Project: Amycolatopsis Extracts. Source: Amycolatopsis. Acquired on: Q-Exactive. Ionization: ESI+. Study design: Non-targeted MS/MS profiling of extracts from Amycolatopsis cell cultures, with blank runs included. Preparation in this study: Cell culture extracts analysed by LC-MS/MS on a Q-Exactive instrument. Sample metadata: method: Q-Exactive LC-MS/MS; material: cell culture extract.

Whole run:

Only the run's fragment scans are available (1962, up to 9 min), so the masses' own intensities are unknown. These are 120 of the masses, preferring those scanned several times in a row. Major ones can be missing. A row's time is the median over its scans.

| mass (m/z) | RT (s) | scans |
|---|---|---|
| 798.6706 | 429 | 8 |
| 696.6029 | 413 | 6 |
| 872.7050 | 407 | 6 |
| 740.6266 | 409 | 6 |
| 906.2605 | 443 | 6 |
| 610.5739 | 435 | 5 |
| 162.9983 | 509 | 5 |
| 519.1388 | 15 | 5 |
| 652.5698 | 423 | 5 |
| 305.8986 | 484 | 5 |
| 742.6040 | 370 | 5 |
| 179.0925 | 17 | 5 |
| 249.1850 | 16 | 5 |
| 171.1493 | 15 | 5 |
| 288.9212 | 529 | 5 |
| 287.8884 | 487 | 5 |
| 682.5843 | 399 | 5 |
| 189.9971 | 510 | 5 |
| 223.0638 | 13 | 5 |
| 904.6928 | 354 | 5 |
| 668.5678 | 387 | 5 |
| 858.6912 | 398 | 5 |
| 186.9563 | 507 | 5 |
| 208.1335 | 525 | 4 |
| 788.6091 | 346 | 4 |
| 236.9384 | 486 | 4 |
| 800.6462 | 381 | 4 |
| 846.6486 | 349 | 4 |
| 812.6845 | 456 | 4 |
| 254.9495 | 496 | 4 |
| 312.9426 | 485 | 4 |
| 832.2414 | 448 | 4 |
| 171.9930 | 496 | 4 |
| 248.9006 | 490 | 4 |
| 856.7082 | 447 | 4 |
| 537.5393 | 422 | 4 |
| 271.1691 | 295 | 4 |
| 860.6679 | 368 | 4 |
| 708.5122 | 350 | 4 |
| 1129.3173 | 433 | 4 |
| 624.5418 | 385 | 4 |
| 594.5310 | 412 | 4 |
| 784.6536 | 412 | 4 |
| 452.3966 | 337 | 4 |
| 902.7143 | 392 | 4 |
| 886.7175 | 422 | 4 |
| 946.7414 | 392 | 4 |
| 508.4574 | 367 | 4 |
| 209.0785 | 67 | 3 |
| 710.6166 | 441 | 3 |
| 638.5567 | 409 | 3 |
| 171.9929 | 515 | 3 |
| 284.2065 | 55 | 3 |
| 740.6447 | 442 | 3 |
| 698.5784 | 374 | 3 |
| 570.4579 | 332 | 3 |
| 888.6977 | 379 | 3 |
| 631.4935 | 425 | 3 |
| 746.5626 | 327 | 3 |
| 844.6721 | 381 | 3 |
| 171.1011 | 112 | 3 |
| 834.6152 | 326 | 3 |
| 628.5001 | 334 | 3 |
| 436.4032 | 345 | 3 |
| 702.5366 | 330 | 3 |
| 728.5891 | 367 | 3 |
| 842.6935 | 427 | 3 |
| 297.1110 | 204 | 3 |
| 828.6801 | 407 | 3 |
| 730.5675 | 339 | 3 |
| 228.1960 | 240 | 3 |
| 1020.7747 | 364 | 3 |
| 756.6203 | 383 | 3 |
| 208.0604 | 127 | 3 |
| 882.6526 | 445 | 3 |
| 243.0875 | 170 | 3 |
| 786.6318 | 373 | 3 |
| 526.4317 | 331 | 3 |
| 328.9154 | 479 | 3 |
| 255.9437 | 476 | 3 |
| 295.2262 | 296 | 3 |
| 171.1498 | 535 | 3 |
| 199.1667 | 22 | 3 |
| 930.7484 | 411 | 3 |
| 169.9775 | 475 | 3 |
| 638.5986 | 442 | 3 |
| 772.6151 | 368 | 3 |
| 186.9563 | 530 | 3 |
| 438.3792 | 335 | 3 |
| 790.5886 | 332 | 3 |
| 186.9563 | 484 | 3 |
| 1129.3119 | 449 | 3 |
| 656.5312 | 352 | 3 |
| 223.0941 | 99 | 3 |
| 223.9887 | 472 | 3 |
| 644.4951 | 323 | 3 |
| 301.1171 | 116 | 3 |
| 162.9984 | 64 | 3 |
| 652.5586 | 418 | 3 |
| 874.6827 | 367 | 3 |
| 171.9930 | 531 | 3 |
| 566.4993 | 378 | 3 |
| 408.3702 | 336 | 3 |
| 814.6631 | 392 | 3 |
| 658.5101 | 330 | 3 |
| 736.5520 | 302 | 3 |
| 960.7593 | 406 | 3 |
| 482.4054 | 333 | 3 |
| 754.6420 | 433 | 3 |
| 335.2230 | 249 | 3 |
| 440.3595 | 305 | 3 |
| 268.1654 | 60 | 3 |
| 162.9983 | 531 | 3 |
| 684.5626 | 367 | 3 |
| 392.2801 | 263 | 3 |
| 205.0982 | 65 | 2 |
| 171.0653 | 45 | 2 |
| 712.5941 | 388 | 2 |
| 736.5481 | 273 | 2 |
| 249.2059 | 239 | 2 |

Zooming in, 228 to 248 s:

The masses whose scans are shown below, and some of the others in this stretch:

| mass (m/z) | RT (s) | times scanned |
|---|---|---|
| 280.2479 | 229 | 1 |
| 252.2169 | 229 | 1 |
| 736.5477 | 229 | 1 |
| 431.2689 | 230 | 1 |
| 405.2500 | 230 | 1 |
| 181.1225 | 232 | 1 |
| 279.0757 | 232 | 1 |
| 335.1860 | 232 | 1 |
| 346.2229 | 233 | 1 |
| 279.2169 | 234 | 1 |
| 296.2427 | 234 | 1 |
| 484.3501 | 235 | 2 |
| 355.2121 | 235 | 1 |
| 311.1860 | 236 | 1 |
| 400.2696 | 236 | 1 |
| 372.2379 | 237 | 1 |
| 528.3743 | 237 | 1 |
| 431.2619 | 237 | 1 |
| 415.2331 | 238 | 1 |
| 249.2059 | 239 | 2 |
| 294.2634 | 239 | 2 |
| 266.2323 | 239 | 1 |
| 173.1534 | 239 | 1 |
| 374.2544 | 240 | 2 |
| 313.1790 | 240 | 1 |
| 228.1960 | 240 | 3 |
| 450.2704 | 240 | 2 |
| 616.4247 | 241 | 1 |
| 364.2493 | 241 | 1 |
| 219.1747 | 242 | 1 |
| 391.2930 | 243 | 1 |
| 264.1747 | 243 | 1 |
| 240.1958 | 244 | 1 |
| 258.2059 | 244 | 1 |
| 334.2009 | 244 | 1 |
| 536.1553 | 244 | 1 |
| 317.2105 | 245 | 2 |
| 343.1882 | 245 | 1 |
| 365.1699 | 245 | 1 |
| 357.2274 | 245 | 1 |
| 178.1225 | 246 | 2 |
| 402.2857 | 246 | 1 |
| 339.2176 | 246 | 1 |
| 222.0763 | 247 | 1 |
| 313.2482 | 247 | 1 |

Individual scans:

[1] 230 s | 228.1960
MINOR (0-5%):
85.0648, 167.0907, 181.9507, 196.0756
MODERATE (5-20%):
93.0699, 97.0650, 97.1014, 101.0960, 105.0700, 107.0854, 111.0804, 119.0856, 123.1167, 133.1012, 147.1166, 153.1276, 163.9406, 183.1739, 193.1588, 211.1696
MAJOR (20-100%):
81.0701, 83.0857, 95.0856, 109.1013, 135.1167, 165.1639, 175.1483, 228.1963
Composition C13H26NO2+; not identified further. Likely class: Fatty Acyls.
Peak formulas, by exact mass: 228.1963 precursor | 211.1696 C13H23O2+ (NH3 lost) | 193.1588 C13H21O+ (H2O + NH3 lost) | 183.1739 C12H23O+ (CH3NO lost) | 175.1483 C13H19+ (2 H2O + NH3 lost) | 165.1639 C12H21+ (CH5NO2 lost) | 153.1276 C10H17O+ (C3H9NO lost) | 147.1166 C11H15+ | 135.1167 C10H15+ | 133.1012 C10H13+ | 123.1167 C9H15+ (C4H11NO2 lost) | 119.0856 C9H11+ | 111.0804 C7H11O+ (C6H15NO lost) | 109.1013 C8H13+ (C5H13NO2 lost) | 107.0854 C8H11+ | 105.0700 C8H9+ | 101.0960 C6H13O+ (C7H13NO lost) | 97.1014 C7H13+ (C6H13NO2 lost) | 97.0650 C6H9O+ (C7H17NO lost) | 95.0856 C7H11+ (C6H15NO2 lost) | 93.0699 C7H9+ | 83.0857 C6H11+ (C7H15NO2 lost) | 81.0701 C6H9+ (C7H17NO2 lost)

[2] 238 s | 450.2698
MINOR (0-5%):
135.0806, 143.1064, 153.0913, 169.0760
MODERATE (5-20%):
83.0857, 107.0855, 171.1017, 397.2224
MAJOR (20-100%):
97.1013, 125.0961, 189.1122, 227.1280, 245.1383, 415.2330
Ion formula probably C21H40NO9+.
Peak formulas, by exact mass: 415.2330 C21H35O8+ (H2O + NH3 lost) | 397.2224 C21H33O7+ (2 H2O + NH3 lost) | 245.1383 C12H21O5+ | 227.1280 C12H19O4+ | 189.1122 C9H17O4+ | 171.1017 C9H15O3+ | 153.0913 C9H13O2+ | 135.0806 C9H11O+ | 125.0961 C8H13O+ | 107.0855 C8H11+ | 97.1013 C7H13+ | 83.0857 C6H11+

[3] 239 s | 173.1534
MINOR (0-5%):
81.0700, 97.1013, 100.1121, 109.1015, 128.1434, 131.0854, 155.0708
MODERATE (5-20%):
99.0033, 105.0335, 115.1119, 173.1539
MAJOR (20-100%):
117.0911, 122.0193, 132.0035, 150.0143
Ion C10H21O2+, likely [M+H]+ of C10H20O2; structure open. Some main peaks are unassigned, so the spectrum may be mixed.

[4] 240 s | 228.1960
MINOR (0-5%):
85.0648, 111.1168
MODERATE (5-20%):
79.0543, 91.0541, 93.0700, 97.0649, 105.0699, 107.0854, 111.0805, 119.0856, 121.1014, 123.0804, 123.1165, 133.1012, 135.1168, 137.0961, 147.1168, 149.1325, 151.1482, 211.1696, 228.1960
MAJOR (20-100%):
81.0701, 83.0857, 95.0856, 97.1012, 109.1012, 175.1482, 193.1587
Composition C13H26NO2+; not identified further. Likely class: Fatty Acyls.
Peak formulas, by exact mass: 228.1960 precursor | 211.1696 C13H23O2+ (NH3 lost) | 193.1587 C13H21O+ (H2O + NH3 lost) | 175.1482 C13H19+ (2 H2O + NH3 lost) | 151.1482 C11H19+ (C2H7NO2 lost) | 149.1325 C11H17+ | 147.1168 C11H15+ | 135.1168 C10H15+ | 133.1012 C10H13+ | 123.1165 C9H15+ (C4H11NO2 lost) | 123.0804 C8H11O+ | 121.1014 C9H13+ | 119.0856 C9H11+ | 111.1168 C8H15+ (C5H11NO2 lost) | 111.0805 C7H11O+ (C6H15NO lost) | 109.1012 C8H13+ (C5H13NO2 lost) | 107.0854 C8H11+ | 105.0699 C8H9+ | 97.1012 C7H13+ (C6H13NO2 lost) | 97.0649 C6H9O+ (C7H17NO lost) | 95.0856 C7H11+ (C6H15NO2 lost) | 93.0700 C7H9+ | 91.0541 C7H7+ | 85.0648 C5H9O+ (C8H17NO lost) | 83.0857 C6H11+ (C7H15NO2 lost) | 81.0701 C6H9+ (C7H17NO2 lost) | 79.0543 C6H7+

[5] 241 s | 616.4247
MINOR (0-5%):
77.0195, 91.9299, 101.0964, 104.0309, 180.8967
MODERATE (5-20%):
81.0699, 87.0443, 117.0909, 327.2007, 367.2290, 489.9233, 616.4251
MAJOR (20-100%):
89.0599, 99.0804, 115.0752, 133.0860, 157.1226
Low-mass fragments fit 89.0599 C4H9O2+, 87.0443 C4H7O2+, 81.0699 C6H9+. Often a marker: 89.0599 (polyethylene glycol unit); isomers are possible.

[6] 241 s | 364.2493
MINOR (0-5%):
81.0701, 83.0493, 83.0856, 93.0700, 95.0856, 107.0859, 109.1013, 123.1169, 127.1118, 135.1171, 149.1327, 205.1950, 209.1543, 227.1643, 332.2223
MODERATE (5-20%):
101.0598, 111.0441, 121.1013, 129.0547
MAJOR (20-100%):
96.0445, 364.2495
Ion formula probably C21H34NO4+.
Peak formulas, by exact mass: 364.2495 precursor | 227.1643 C13H23O3+ (C8H11NO lost) | 129.0547 C6H9O3+ | 121.1013 C9H13+ | 111.0441 C6H7O2+ | 109.1013 C8H13+ | 101.0598 C5H9O2+ | 96.0445 C5H6NO+ | 83.0493 C5H7O+ | 81.0701 C6H9+
Structure candidates, most likely first: Clerodermic acid methyl ester, COC(=O)C1=CCCC2C1(C)CCC(C)C2(C)CCC1=CC(=O)OC1 as [M+NH4]+: 11% | CC(=O)OC(CCCC(C)C1CCC2C(O)CCCC12C)c1cocn1 as [M+H]+: 4% | not listed: 85%

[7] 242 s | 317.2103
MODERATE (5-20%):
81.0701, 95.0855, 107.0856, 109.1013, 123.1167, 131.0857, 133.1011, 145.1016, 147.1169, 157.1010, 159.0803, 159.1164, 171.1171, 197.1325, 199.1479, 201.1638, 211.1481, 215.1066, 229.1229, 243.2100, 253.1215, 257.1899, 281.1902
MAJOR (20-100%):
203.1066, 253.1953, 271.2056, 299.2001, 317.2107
Ion C20H29O3+, likely [M+H]+ of C20H28O3; structure open.
Peak formulas, by exact mass: 317.2107 precursor | 299.2001 C20H27O2+ (H2O lost) | 281.1902 C20H25O+ (2 H2O lost) | 271.2056 C19H27O+ (CH2O2 lost) | 257.1899 C18H25O+ (C2H4O2 lost) | 253.1953 C19H25+ (CH2O2 + H2O lost) | 243.2100 C18H27+ (C2H2O3 lost) | 229.1229 C15H17O2+ (C5H12O lost) | 215.1066 C14H15O2+ (C6H14O lost) | 211.1481 C16H19+ (C4H10O3 lost) | 203.1066 C13H15O2+ (C7H14O lost) | 201.1638 C15H21+ (C5H8O3 lost) | 199.1479 C15H19+ (C5H10O3 lost) | 197.1325 C15H17+ (C5H12O3 lost) | 171.1171 C13H15+ (C7H14O3 lost) | 159.1164 C12H15+ (C8H14O3 lost) | 159.0803 C11H11O+ (C9H18O2 lost) | 157.1010 C12H13+ (C8H16O3 lost) | 147.1169 C11H15+ (C9H14O3 lost) | 145.1016 C11H13+ (C9H16O3 lost) | 133.1011 C10H13+ (C10H16O3 lost) | 131.0857 C10H11+ (C10H18O3 lost) | 123.1167 C9H15+ (C11H14O3 lost) | 109.1013 C8H13+ | 107.0856 C8H11+ | 95.0855 C7H11+ | 81.0701 C6H9+
Structure candidates for C20H28O3 [M+H]+, most likely first: CC(C)(O)c1ccc2c(c1)CCC1C(C)(C(=O)O)CCCC21C: 23% | 15,18-Dihydroxyabieta-8,11,13-trien-7-one, CC(C)(O)c1ccc2c(c1)C(=O)CC1C(C)(CO)CCCC21C: 14% | not listed: 63%

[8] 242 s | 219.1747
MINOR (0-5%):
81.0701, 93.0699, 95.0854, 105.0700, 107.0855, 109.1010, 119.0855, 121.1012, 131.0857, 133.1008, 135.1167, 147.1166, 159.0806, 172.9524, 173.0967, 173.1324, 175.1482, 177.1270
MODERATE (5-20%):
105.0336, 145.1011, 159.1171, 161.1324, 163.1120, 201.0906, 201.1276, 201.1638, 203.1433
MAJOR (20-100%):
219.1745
Composition C15H23O+; not identified further. Possibly formed in the source.
Peak formulas, by exact mass: 219.1745 precursor | 203.1433 C14H19O+ (CH4 lost) | 201.1638 C15H21+ (H2O lost) | 177.1270 C12H17O+ (C3H6 lost) | 175.1482 C13H19+ (C2H4O lost) | 173.1324 C13H17+ (C2H6O lost) | 163.1120 C11H15O+ (C4H8 lost) | 161.1324 C12H17+ (C3H6O lost) | 159.1171 C12H15+ (C3H8O lost) | 147.1166 C11H15+ (C4H8O lost) | 145.1011 C11H13+ (C4H10O lost) | 135.1167 C10H15+ (C5H8O lost) | 133.1008 C10H13+ (C5H10O lost) | 131.0857 C10H11+ (C5H12O lost) | 121.1012 C9H13+ (C6H10O lost) | 119.0855 C9H11+ (C6H12O lost) | 109.1010 C8H13+ (C7H10O lost) | 107.0855 C8H11+ (C7H12O lost) | 105.0700 C8H9+ (C7H14O lost) | 105.0336 C7H5O+ (C8H18 lost) | 95.0854 C7H11+ (C8H12O lost) | 93.0699 C7H9+ (C8H14O lost) | 81.0701 C6H9+ (C9H14O lost)

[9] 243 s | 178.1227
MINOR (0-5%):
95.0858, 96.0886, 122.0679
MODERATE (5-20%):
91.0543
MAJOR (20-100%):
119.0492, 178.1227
Composition C11H16NO+; not identified further.
Peak formulas, by exact mass: 178.1227 precursor | 119.0492 C8H7O+ (C3H9N lost) | 91.0543 C7H7+ (C4H9NO lost)

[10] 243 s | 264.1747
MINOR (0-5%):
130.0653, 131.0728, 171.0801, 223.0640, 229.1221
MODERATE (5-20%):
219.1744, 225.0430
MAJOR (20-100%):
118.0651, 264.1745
Ion formula probably C19H22N+.
Peak formulas, by exact mass: 264.1745 precursor | 130.0653 C9H8N+ (C10H14 lost) | 118.0651 C8H8N+ (C11H14 lost)
Structure candidates for C19H21N [M+H]+, most likely first: 3-(5-phenylpentyl)-1H-indole, c1ccc(CCCCCc2c[nH]c3ccccc23)cc1: 35% | not listed: 65%

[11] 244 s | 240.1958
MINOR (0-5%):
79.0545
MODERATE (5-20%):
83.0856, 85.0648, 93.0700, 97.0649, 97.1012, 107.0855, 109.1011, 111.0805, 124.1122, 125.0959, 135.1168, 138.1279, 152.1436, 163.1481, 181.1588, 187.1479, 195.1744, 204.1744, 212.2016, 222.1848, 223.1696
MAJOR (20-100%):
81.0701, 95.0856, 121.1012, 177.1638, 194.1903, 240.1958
Composition C14H26NO2+; not identified further.
Peak formulas, by exact mass: 240.1958 precursor | 223.1696 C14H23O2+ (NH3 lost) | 222.1848 C14H24NO+ (H2O lost) | 212.2016 C13H26NO+ (CO lost) | 204.1744 C14H22N+ (2 H2O lost) | 195.1744 C13H23O+ (CH3NO lost) | 194.1903 C13H24N+ (CH2O2 lost) | 187.1479 C14H19+ (2 H2O + NH3 lost) | 181.1588 C12H21O+ (C2H5NO lost) | 177.1638 C13H21+ (CH5NO2 lost) | 163.1481 C12H19+ (C2H7NO2 lost) | 152.1436 C10H18N+ (C4H8O2 lost) | 138.1279 C9H16N+ (C5H10O2 lost) | 135.1168 C10H15+ (C4H11NO2 lost) | 125.0959 C8H13O+ (C6H13NO lost) | 124.1122 C8H14N+ (C6H12O2 lost) | 121.1012 C9H13+ (C5H13NO2 lost) | 111.0805 C7H11O+ (C7H15NO lost) | 109.1011 C8H13+ (C6H13NO2 lost) | 107.0855 C8H11+ (C6H15NO2 lost) | 97.1012 C7H13+ (C7H13NO2 lost) | 97.0649 C6H9O+ (C8H17NO lost) | 95.0856 C7H11+ (C7H15NO2 lost) | 93.0700 C7H9+ (C7H17NO2 lost) | 85.0648 C5H9O+ (C9H17NO lost) | 83.0856 C6H11+ (C8H15NO2 lost) | 81.0701 C6H9+ (C8H17NO2 lost) | 79.0545 C6H7+ (C8H19NO2 lost)

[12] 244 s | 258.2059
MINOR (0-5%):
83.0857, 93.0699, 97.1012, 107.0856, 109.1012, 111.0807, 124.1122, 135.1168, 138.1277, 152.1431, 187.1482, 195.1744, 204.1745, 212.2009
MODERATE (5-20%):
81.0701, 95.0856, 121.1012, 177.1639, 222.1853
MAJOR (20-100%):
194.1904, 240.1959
Ion C14H28NO3+, likely [M+H]+ of C14H27NO3; structure open. Likely class: Fatty Acyls.
Peak formulas, by exact mass: 240.1959 C14H26NO2+ (H2O lost) | 222.1853 C14H24NO+ (2 H2O lost) | 212.2009 C13H26NO+ (CH2O2 lost) | 195.1744 C13H23O+ (CH5NO2 lost) | 194.1904 C13H24N+ (CH2O2 + H2O lost) | 177.1639 C13H21+ | 135.1168 C10H15+ | 121.1012 C9H13+ | 109.1012 C8H13+ (C6H15NO3 lost) | 107.0856 C8H11+ | 97.1012 C7H13+ (C7H15NO3 lost) | 95.0856 C7H11+ (C7H17NO3 lost) | 81.0701 C6H9+ (C8H19NO3 lost)
Structure candidates for C14H27NO3 [M+H]+, most likely first: 14-amino-14-oxotetradecanoic acid, NC(=O)CCCCCCCCCCCCC(=O)O (in silico): 12% | 14-amino-7-oxotetradecanoic acid, NCCCCCCCC(=O)CCCCCC(=O)O: 6% | not listed: 82%

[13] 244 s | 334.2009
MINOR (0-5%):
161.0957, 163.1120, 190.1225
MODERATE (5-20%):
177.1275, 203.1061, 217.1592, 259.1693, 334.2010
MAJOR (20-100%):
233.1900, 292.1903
Ion formula probably C19H28NO4+.
Peak formulas, by exact mass: 334.2010 precursor | 292.1903 C17H26NO3+ (C2H2O lost) | 259.1693 C17H23O2+ (C2H5NO2 lost) | 233.1900 C16H25O+ (C3H3NO3 lost) | 217.1592 C15H21O+ (C4H7NO3 lost) | 203.1061 C13H15O2+ (C6H13NO2 lost) | 177.1275 C12H17O+ (C7H11NO3 lost) | 161.0957 C11H13O+ (C8H15NO3 lost)

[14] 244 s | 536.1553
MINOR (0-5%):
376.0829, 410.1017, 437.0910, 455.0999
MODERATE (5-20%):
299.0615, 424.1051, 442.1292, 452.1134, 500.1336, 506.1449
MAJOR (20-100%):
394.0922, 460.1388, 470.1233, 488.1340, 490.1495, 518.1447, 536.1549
Ion C28H26NO10+, likely [M+H]+ of C28H25NO10; structure open.
Peak formulas, by exact mass: 536.1549 precursor | 518.1447 C28H24NO9+ (H2O lost) | 506.1449 C27H24NO9+ (CH2O lost) | 500.1336 C28H22NO8+ (2 H2O lost) | 490.1495 C27H24NO8+ (CH2O2 lost) | 488.1340 C27H22NO8+ (CH4O2 lost) | 470.1233 C27H20NO7+ | 460.1388 C26H22NO7+ (C2H4O3 lost) | 452.1134 C27H18NO6+ | 442.1292 C26H20NO6+ (C2H6O4 lost) | 424.1051 C22H18NO8+ (C6H8O2 lost) | 394.0922 C21H16NO7+ (C7H10O3 lost)
Structure candidates for C28H25NO10 [M+H]+, most likely first: Simaomicin, COc1c2c(c(O)c3c(=O)c4c(oc13)C(O)CCC4O)-c1c3c(c4cc(C)n(C)c(=O)c4c1O)OCOC3C2: 12% | CCc1cc2c3c4c(c(O)c2c(=O)n1C)-c1c(c(O)c2oc5c(c(=O)c2c1O)C(O)CCC5O)CC4OCO3 (in silico): 4% | not listed: 84%

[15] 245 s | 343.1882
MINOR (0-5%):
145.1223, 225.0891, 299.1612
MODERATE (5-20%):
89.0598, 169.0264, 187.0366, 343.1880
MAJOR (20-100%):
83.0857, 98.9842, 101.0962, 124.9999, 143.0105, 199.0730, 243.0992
Ion C14H32O7P+, likely [M+H]+ of C14H31O7P; structure open. Likely class: Organic phosphoric acids and derivatives.
Peak formulas, by exact mass: 343.1880 precursor | 243.0992 C8H20O6P+ (C6H12O lost) | 199.0730 C6H16O5P+ (C8H16O2 lost) | 187.0366 C4H12O6P+ (C10H20O lost) | 169.0264 C4H10O5P+ (C10H22O2 lost) | 143.0105 C2H8O5P+ | 124.9999 C2H6O4P+ | 101.0962 C6H13O+ | 98.9842 H4O4P+ | 89.0598 C4H9O2+ | 83.0857 C6H11+
Structure candidates for C14H31O7P [M+H]+, most likely first: bis(2-butoxyethyl) 2-hydroxyethyl phosphate, CCCCOCCOP(=O)(OCCO)OCCOCCCC: 59% | CCCCOCCOCCOP(=O)(O)OCCOCCCC (in silico): 5% | not listed: 36%

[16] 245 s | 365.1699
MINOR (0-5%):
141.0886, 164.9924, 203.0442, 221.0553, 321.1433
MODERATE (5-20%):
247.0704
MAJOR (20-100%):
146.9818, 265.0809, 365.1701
Appears at about the same time as scan 15, and together they fit one molecule, C14H31O7P, as [M+H]+ there and [M+Na]+ here. Likely bis(2-butoxyethyl) 2-hydroxyethyl phosphate, CCCCOCCOP(=O)(OCCO)OCCOCCCC (C14H31O7P, [M+Na]+). Likely class: Organic phosphoric acids and derivatives.
Peak formulas, by exact mass: 365.1701 precursor | 321.1433 C12H27NaO6P+ (C2H4O lost) | 265.0809 C8H19NaO6P+ (C6H12O lost) | 247.0704 C8H17NaO5P+ (C6H14O2 lost) | 221.0553 C6H15NaO5P+ (C8H16O2 lost) | 203.0442 C6H13NaO4P+ (C8H18O3 lost) | 164.9924 C2H7NaO5P+ | 146.9818 C2H5NaO4P+ | 141.0886 C6H14NaO2+
Structure candidates for C14H31O7P [M+Na]+, most likely first: bis(2-butoxyethyl) 2-hydroxyethyl phosphate, CCCCOCCOP(=O)(OCCO)OCCOCCCC: 74% | not listed: 26%

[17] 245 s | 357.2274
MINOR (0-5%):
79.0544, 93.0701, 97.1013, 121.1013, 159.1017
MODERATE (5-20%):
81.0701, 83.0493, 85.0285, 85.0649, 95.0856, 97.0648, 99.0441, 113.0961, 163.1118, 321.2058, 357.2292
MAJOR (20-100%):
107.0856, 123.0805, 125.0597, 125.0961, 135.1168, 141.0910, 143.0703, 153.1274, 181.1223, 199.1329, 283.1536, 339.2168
Composition C19H33O6+; not identified further.
Peak formulas, by exact mass: 357.2292 precursor | 339.2168 C19H31O5+ (H2O lost) | 321.2058 C19H29O4+ (2 H2O lost) | 283.1536 C15H23O5+ (C4H10O lost) | 199.1329 C11H19O3+ (C8H14O3 lost) | 181.1223 C11H17O2+ (C8H16O4 lost) | 163.1118 C11H15O+ (C8H18O5 lost) | 153.1274 C10H17O+ | 143.0703 C7H11O3+ | 141.0910 C8H13O2+ | 135.1168 C10H15+ | 125.0961 C8H13O+ | 125.0597 C7H9O2+ | 123.0805 C8H11O+ | 121.1013 C9H13+ | 113.0961 C7H13O+ | 107.0856 C8H11+ | 99.0441 C5H7O2+ | 97.0648 C6H9O+ | 95.0856 C7H11+ | 85.0649 C5H9O+ | 85.0285 C4H5O2+ | 83.0493 C5H7O+ | 81.0701 C6H9+

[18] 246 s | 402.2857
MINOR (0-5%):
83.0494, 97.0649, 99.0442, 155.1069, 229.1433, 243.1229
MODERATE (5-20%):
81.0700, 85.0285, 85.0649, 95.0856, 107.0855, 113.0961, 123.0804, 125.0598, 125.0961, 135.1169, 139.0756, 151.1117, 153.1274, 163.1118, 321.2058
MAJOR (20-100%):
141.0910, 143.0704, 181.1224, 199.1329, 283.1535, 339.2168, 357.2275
Ion C21H40NO6+, likely [M+NH4]+ of C21H36O6; structure open.
Peak formulas, by exact mass: 357.2275 C19H33O6+ (C2H7N lost) | 339.2168 C19H31O5+ | 321.2058 C19H29O4+ | 199.1329 C11H19O3+ | 181.1224 C11H17O2+ | 163.1118 C11H15O+ | 153.1274 C10H17O+ | 151.1117 C10H15O+ | 143.0704 C7H11O3+ | 141.0910 C8H13O2+ | 139.0756 C8H11O2+ | 135.1169 C10H15+ | 125.0961 C8H13O+ | 125.0598 C7H9O2+ | 123.0804 C8H11O+ | 113.0961 C7H13O+ | 107.0855 C8H11+ | 97.0649 C6H9O+ | 95.0856 C7H11+ | 85.0649 C5H9O+ | 85.0285 C4H5O2+ | 81.0700 C6H9+

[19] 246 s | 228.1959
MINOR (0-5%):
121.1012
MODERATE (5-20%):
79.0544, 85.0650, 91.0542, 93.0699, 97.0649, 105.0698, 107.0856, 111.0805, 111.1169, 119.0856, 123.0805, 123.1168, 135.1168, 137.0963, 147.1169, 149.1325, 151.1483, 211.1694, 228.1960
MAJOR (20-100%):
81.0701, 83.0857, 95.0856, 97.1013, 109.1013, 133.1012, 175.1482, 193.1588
Composition C13H26NO2+; not identified further. Likely class: Fatty Acyls.
Peak formulas, by exact mass: 228.1960 precursor | 211.1694 C13H23O2+ (NH3 lost) | 193.1588 C13H21O+ (H2O + NH3 lost) | 175.1482 C13H19+ (2 H2O + NH3 lost) | 151.1483 C11H19+ (C2H7NO2 lost) | 149.1325 C11H17+ | 147.1169 C11H15+ | 135.1168 C10H15+ | 133.1012 C10H13+ | 123.1168 C9H15+ (C4H11NO2 lost) | 123.0805 C8H11O+ | 121.1012 C9H13+ | 119.0856 C9H11+ | 111.1169 C8H15+ (C5H11NO2 lost) | 111.0805 C7H11O+ (C6H15NO lost) | 109.1013 C8H13+ (C5H13NO2 lost) | 107.0856 C8H11+ | 105.0698 C8H9+ | 97.1013 C7H13+ (C6H13NO2 lost) | 97.0649 C6H9O+ (C7H17NO lost) | 95.0856 C7H11+ (C6H15NO2 lost) | 93.0699 C7H9+ | 91.0542 C7H7+ | 85.0650 C5H9O+ (C8H17NO lost) | 83.0857 C6H11+ (C7H15NO2 lost) | 81.0701 C6H9+ (C7H17NO2 lost) | 79.0544 C6H7+

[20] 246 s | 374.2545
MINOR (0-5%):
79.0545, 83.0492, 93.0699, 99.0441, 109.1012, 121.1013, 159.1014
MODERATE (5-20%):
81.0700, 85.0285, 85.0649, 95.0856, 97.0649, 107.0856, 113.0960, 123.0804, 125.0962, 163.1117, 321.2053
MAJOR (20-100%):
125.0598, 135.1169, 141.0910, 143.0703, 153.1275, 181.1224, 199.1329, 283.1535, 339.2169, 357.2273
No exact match. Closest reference: Bonactin, CCC(O)CC1CCC(C(C)C(=O)OC(C)CC2CCC(C(C)C(=O)O)O2)O1 ([M+NH4]+ 418.2799), shifted by -44.0262 (-C2H4O). Formula C19H32O6, [M+NH4]+. Treat the relationship as a lead only.
Peak formulas, by exact mass: 357.2273 C19H33O6+ (NH3 lost) | 339.2169 C19H31O5+ (H2O + NH3 lost) | 321.2053 C19H29O4+ (2 H2O + NH3 lost) | 199.1329 C11H19O3+ (C8H17NO3 lost) | 181.1224 C11H17O2+ (C8H19NO4 lost) | 163.1117 C11H15O+ | 159.1014 C8H15O3+ | 153.1275 C10H17O+ | 143.0703 C7H11O3+ | 141.0910 C8H13O2+ | 135.1169 C10H15+ | 125.0962 C8H13O+ | 125.0598 C7H9O2+ | 123.0804 C8H11O+ | 121.1013 C9H13+ | 109.1012 C8H13+ | 107.0856 C8H11+ | 99.0441 C5H7O2+ | 97.0649 C6H9O+ | 95.0856 C7H11+ | 93.0699 C7H9+ | 85.0649 C5H9O+ | 83.0492 C5H7O+ | 81.0700 C6H9+ | 79.0545 C6H7+

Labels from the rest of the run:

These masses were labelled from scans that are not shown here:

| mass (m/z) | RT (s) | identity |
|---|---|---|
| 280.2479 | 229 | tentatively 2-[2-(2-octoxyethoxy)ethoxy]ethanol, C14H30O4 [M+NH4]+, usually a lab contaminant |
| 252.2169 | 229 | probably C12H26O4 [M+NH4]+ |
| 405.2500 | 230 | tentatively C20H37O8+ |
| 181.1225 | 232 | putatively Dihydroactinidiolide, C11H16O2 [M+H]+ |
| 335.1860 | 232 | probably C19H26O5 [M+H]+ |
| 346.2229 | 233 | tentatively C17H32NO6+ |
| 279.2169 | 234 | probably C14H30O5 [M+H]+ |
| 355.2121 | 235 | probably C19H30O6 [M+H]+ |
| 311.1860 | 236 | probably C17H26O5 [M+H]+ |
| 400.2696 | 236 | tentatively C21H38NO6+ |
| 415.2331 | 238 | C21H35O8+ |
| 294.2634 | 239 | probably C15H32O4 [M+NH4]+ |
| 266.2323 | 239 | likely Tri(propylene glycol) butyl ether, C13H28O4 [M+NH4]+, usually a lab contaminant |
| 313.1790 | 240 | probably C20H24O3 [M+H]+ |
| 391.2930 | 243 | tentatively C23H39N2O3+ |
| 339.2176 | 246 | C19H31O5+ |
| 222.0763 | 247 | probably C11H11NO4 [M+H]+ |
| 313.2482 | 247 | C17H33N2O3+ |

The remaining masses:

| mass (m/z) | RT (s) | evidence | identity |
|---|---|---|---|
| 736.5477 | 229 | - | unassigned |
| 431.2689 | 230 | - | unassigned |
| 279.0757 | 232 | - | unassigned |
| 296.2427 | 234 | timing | probably [M+NH4]+ of the molecule that gives 279.2169 (C14H30O5) |
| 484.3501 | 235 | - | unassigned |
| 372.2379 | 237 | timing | probably [M+NH4]+ of the molecule that gives 355.2121 (C19H30O6) |
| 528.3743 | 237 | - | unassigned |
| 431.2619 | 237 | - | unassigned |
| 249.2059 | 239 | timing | probably [M+H]+ of the molecule that gives 266.2323 (likely Tri(propylene glycol) butyl ether), usually a lab contaminant |
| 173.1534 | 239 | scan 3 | probably C10H20O2 [M+H]+ (the spectrum may be mixed) |
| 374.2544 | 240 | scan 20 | probably C19H32O6 [M+NH4]+ |
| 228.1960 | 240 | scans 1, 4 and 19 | C13H26NO2+ |
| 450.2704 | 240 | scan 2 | tentatively C21H40NO9+ |
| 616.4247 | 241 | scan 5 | unassigned |
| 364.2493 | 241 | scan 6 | tentatively C21H34NO4+ |
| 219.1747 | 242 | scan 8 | C15H23O+ |
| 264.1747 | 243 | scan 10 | tentatively C19H22N+ |
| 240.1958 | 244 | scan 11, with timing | probably [M+H-H2O]+ of the molecule that gives 258.2059 (C14H27NO3) |
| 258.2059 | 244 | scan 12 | probably C14H27NO3 [M+H]+ |
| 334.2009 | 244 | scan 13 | tentatively C19H28NO4+ |
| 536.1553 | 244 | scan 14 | probably C28H25NO10 [M+H]+ |
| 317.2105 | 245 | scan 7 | probably C20H28O3 [M+H]+ |
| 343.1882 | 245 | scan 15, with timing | probably [M+H]+ of the molecule that gives 365.1699 (likely bis(2-butoxyethyl) 2-hydroxyethyl phosphate), usually a lab contaminant |
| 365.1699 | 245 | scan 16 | likely bis(2-butoxyethyl) 2-hydroxyethyl phosphate, C14H31O7P [M+Na]+, usually a lab contaminant |
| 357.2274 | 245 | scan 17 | C19H33O6+ |
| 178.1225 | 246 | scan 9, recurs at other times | C11H16NO+ (perhaps background, or a peak's tail) |
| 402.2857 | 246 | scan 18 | probably C21H36O6 [M+NH4]+ |

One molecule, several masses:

- At 234 s, 2 masses probably come from one molecule, C14H30O5: 279.2169 [M+H]+ and 296.2427 [M+NH4]+.
- At 235 s, 2 masses probably come from one molecule, C19H30O6: 355.2121 [M+H]+ and 372.2379 [M+NH4]+.
- At 239 s, 2 masses probably come from one molecule, likely Tri(propylene glycol) butyl ether (C13H28O4), usually a lab contaminant: 266.2323 [M+NH4]+ and 249.2059 [M+H]+.
- At 244 s, 2 masses probably come from one molecule, C14H27NO3: 258.2059 [M+H]+ and 240.1958 [M+H-H2O]+.
- At 245 s, 2 masses probably come from one molecule, likely bis(2-butoxyethyl) 2-hydroxyethyl phosphate (C14H31O7P), usually a lab contaminant: 365.1699 [M+Na]+ and 343.1882 [M+H]+.